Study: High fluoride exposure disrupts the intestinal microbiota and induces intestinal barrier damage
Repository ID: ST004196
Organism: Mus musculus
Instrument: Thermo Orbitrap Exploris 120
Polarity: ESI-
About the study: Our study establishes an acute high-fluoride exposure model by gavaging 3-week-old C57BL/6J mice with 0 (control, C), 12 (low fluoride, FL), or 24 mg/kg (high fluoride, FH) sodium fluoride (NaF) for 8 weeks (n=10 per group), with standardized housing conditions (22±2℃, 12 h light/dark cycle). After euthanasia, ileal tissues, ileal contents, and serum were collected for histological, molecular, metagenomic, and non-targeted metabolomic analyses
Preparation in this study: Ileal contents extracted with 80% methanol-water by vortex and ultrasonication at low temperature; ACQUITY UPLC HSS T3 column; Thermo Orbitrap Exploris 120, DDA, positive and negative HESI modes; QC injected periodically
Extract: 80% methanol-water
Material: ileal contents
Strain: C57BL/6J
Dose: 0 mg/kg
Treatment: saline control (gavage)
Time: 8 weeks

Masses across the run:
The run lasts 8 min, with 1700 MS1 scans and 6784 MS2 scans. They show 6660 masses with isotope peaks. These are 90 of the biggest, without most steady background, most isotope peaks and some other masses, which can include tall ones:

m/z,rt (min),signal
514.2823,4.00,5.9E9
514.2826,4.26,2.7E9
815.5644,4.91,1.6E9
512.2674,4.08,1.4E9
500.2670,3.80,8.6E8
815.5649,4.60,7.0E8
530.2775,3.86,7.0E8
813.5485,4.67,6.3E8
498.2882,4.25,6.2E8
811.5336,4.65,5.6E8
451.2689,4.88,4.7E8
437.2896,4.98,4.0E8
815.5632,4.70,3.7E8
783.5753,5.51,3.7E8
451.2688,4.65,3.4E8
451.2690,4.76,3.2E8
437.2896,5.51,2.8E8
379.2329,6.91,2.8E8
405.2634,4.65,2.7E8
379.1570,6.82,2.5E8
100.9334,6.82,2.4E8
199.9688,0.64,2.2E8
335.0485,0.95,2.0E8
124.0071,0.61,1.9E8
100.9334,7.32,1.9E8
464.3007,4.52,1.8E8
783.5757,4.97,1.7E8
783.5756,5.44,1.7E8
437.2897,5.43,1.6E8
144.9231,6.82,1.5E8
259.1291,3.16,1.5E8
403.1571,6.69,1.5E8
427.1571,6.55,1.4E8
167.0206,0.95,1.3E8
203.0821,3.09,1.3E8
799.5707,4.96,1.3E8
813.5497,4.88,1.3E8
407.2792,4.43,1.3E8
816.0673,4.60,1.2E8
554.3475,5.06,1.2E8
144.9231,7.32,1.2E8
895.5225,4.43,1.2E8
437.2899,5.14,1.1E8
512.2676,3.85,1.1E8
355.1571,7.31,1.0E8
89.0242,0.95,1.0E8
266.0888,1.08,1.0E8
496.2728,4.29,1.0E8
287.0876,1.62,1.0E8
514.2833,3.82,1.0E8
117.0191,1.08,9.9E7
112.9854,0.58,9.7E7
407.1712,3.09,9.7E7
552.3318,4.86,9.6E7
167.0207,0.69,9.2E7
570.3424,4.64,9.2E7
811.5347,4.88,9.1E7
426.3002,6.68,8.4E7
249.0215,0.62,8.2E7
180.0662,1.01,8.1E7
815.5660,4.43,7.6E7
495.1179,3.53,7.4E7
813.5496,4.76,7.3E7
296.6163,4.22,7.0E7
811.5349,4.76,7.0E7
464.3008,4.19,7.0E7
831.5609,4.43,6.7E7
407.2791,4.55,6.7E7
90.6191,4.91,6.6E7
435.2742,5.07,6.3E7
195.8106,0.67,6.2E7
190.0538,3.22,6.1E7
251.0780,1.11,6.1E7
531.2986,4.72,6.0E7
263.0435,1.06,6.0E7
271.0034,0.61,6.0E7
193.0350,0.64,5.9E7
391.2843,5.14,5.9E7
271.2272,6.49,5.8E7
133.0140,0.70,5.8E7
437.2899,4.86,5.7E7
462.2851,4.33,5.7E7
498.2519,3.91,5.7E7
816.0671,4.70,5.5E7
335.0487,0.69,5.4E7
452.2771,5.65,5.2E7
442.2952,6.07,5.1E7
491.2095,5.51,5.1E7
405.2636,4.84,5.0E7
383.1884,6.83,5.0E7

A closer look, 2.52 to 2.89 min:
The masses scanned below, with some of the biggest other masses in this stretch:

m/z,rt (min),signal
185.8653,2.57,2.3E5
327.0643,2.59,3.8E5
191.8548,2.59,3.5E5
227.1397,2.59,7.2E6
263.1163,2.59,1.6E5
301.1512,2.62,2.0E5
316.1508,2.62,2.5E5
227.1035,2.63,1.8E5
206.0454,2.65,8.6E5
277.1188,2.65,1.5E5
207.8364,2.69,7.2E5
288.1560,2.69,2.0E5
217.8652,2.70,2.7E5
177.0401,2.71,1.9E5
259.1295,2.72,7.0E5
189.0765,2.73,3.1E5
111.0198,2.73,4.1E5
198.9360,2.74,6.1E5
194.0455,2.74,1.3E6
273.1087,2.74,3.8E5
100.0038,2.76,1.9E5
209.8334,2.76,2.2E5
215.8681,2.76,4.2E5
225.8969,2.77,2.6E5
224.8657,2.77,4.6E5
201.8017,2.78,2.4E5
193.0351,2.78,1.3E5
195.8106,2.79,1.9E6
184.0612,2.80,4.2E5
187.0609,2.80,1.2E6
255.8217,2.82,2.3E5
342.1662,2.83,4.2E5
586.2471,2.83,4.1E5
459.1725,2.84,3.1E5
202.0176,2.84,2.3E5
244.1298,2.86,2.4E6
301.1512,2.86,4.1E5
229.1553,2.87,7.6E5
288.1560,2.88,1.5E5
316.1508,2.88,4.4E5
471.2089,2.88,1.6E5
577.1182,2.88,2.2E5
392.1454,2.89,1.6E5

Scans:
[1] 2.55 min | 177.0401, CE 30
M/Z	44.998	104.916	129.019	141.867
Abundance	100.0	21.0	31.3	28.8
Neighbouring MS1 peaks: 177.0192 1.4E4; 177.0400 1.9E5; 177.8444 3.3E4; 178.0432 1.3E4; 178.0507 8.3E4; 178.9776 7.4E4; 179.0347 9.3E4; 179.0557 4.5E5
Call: Ion formula probably C6H9O6-.
Peak assignments:
  44.998 = CHO2-
  129.019 = C5H5O4-

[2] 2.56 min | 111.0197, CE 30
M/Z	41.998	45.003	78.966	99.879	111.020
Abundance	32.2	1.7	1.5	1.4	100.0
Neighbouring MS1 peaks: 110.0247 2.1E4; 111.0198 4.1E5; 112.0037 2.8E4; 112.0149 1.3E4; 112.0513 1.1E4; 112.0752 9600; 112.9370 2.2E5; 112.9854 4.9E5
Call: C4H3N2O2-; most likely C4H4N2O2 as [M-H]-. No structure assigned.
Chance of each structure for C4H4N2O2 [M-H]-:
  36% Uracil, O=c1cc[nH]c(=O)[nH]1
  64% none of these
Peak assignments:
  41.998 = CNO-
  111.020 = precursor

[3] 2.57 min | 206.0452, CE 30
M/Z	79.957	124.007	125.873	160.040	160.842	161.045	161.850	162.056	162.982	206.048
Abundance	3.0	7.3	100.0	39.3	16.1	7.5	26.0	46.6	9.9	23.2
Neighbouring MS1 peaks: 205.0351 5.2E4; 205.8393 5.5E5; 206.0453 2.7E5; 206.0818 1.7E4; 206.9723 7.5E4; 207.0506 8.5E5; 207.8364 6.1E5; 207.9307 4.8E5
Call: Losses from the precursor: CO2 to 162.056, CH2O2 to 160.040. The spectrum may be mixed.

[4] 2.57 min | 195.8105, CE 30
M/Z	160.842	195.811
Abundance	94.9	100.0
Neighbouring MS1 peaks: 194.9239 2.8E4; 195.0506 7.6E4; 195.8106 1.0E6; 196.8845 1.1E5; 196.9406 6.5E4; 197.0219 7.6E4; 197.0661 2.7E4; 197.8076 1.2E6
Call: Reads as inorganic or metal-containing ion. This scan alone may not settle the call.

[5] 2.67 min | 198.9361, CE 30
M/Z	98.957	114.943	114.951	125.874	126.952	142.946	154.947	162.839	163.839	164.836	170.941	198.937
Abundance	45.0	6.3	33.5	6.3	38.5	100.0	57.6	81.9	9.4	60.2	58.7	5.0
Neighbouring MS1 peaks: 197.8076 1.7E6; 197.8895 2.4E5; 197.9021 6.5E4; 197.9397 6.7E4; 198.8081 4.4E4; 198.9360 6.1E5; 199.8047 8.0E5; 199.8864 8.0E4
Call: Reads as inorganic or metal-containing ion.

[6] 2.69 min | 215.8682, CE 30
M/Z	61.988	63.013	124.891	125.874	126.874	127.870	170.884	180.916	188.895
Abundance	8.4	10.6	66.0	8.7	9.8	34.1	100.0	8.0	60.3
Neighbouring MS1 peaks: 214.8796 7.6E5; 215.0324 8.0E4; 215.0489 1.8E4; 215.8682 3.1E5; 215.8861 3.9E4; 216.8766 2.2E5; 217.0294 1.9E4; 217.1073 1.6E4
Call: Reads as inorganic or metal-containing ion.

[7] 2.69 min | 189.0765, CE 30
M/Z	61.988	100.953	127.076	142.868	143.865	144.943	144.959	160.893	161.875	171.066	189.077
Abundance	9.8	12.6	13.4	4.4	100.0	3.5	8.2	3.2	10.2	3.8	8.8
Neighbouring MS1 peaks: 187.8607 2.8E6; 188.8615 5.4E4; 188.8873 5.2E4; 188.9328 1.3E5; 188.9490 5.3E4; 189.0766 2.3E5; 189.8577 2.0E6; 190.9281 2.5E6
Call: C8H13O5-; most likely C8H14O5 as [M-H]-. No structure assigned. Some main peaks are unassigned, so the spectrum may be mixed. The spectrum may be mixed.

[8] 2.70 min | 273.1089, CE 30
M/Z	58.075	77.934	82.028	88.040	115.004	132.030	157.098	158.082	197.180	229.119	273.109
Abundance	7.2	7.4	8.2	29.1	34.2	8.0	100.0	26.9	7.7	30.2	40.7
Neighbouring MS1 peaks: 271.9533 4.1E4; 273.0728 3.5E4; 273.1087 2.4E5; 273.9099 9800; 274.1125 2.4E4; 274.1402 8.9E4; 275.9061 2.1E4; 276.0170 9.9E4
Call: Composition C11H17N2O6-; not identified further.
Peak assignments:
  88.040 = C3H6NO2-
  115.004 = C4H3O4-
  132.030 = C4H6NO4-
  157.098 = C7H13N2O2-
  158.082 = C7H12NO3-
  229.119 = C10H17N2O4-
  273.109 = precursor

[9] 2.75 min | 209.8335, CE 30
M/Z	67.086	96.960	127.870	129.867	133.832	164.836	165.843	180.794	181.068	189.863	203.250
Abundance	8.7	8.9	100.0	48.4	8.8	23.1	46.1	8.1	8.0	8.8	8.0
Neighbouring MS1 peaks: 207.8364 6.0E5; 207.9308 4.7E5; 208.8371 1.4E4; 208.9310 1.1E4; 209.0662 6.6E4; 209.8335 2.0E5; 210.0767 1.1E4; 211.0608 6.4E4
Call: Reads as inorganic or metal-containing ion.

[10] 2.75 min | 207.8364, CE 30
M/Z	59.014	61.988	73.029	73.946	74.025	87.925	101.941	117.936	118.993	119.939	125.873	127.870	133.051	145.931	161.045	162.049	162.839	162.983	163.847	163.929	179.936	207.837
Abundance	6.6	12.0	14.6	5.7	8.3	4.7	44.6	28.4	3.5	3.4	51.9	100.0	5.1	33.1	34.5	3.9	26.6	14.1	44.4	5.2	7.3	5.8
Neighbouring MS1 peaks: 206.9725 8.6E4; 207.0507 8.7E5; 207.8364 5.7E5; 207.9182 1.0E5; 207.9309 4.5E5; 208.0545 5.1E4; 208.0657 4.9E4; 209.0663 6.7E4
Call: Reads as inorganic or metal-containing ion. The spectrum may be mixed.

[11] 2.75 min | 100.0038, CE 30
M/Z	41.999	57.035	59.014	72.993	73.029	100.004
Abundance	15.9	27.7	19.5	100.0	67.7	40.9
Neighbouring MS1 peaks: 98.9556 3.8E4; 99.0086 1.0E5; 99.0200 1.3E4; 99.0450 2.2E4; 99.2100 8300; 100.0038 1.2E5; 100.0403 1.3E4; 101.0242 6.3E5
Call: C3H2NO3-; most likely C3H3NO3 as [M-H]-. No structure assigned.
Chance of each structure for C3H3NO3 [M-H]-:
  15% 2-cyano-2-hydroxyacetic acid, N#CC(O)C(=O)O (in silico)
  5% [C-]#[N+]C(O)C(=O)O (in silico)
  80% none of these
Peak assignments:
  41.999 = CNO-
  72.993 = C2HO3-
  100.004 = precursor

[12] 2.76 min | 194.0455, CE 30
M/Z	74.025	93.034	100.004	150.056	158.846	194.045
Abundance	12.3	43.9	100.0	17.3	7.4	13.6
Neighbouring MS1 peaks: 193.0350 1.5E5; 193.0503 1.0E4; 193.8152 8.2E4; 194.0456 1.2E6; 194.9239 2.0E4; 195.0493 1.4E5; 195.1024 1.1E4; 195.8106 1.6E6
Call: Level 2: 4-Hydroxyhippuric acid | C9H9NO4 | [M-H]- | O=C(O)CNC(=O)c1ccc(O)cc1. Belongs to Benzenoids > Benzene and substituted derivatives.
Peak assignments:
  74.025 = C2H4NO2- glycinate
  93.034 = C6H5O- from *c1ccc(O)cc1
  100.004 = C3H2NO3-
  150.056 = C8H8NO2-
  194.045 = precursor

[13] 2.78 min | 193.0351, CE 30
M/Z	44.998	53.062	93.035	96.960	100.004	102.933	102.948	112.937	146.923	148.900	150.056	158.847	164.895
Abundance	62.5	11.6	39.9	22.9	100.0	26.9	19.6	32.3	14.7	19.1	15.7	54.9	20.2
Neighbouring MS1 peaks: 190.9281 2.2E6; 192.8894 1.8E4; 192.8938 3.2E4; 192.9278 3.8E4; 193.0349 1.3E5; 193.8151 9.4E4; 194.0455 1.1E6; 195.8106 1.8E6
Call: Ion formula probably C6H9O7-. Some main peaks are unassigned, so the spectrum may be mixed. The spectrum may be mixed.

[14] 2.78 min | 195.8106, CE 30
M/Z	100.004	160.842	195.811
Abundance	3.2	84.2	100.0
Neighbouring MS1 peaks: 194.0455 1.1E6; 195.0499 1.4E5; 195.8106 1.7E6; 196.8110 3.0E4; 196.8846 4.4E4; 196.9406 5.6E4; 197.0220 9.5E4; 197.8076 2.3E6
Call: Reads as inorganic or metal-containing ion.

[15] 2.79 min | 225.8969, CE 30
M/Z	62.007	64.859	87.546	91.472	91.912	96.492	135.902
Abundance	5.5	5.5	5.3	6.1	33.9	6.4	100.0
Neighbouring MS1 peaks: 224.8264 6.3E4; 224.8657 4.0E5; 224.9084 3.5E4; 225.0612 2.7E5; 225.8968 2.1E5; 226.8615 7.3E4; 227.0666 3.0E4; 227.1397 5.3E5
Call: Reads as inorganic or metal-containing ion. This scan alone may not settle the call.

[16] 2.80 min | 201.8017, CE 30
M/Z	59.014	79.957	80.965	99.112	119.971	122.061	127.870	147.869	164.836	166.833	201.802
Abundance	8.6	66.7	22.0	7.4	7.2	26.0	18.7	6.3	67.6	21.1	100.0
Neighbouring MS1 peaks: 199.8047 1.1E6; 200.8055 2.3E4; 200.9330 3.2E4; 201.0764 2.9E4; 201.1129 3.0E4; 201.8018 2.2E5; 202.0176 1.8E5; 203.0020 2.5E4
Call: Reads as inorganic or metal-containing ion. The spectrum may be mixed.

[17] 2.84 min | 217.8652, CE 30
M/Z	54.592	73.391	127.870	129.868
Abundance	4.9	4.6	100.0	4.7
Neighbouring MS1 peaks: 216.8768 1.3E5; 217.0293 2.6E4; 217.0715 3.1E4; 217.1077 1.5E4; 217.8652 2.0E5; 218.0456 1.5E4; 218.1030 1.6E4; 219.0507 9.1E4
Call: Reads as inorganic or metal-containing ion. This scan alone may not settle the call.

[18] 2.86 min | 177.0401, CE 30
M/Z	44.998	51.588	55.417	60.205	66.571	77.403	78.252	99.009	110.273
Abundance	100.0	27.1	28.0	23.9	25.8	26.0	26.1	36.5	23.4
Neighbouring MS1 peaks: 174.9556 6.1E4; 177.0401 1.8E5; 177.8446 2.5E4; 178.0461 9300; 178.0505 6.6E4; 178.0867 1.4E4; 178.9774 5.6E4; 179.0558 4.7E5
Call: Composition C6H9O6-; not identified further. Some main peaks are unassigned, so the spectrum may be mixed.

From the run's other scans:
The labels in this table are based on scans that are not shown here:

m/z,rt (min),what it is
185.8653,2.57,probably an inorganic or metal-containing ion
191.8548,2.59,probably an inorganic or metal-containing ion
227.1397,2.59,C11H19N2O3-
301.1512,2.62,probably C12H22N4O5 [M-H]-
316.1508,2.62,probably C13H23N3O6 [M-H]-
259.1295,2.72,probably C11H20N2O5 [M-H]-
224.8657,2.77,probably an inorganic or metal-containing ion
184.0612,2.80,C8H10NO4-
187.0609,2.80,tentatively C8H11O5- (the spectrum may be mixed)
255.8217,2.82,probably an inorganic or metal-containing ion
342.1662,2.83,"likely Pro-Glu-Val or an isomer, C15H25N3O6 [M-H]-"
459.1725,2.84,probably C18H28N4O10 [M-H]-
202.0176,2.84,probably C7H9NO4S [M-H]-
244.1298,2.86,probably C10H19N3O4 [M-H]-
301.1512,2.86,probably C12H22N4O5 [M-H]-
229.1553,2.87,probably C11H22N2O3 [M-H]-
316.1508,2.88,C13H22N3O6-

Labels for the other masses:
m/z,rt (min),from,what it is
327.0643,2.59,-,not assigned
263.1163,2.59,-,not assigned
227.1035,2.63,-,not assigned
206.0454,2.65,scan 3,not assigned
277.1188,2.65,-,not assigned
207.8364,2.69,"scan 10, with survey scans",probably an isotope peak of 205.8394
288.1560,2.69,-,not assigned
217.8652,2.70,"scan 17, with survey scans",probably an isotope peak of 215.8681
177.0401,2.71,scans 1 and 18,tentatively C6H9O6-
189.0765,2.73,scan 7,probably C8H14O5 [M-H]- (the spectrum may be mixed)
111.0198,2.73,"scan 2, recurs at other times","probably C4H4N2O2 [M-H]- (perhaps background, or a peak's tail)"
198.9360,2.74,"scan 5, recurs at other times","probably an inorganic or metal-containing ion (perhaps background, or a peak's tail)"
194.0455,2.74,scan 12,"putatively 4-Hydroxyhippuric acid, C9H9NO4 [M-H]-"
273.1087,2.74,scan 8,C11H17N2O6-
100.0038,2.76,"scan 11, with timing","C3H2NO3-, probably an in-source fragment of the molecule that gives 194.0455 (putatively 4-Hydroxyhippuric acid)"
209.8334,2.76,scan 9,probably an inorganic or metal-containing ion
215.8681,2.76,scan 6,probably an inorganic or metal-containing ion
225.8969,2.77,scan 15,probably an inorganic or metal-containing ion
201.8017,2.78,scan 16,probably an inorganic or metal-containing ion
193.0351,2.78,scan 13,tentatively C6H9O7- (the spectrum may be mixed)
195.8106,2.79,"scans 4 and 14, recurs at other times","probably an inorganic or metal-containing ion (perhaps background, or a peak's tail)"
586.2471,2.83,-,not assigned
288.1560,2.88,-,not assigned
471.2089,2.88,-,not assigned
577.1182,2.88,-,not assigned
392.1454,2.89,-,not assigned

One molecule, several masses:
- At 2.74 min, 2 masses probably come from one molecule, putatively 4-Hydroxyhippuric acid (C9H9NO4): 194.0455 [M-H]- and 100.0038 fragment.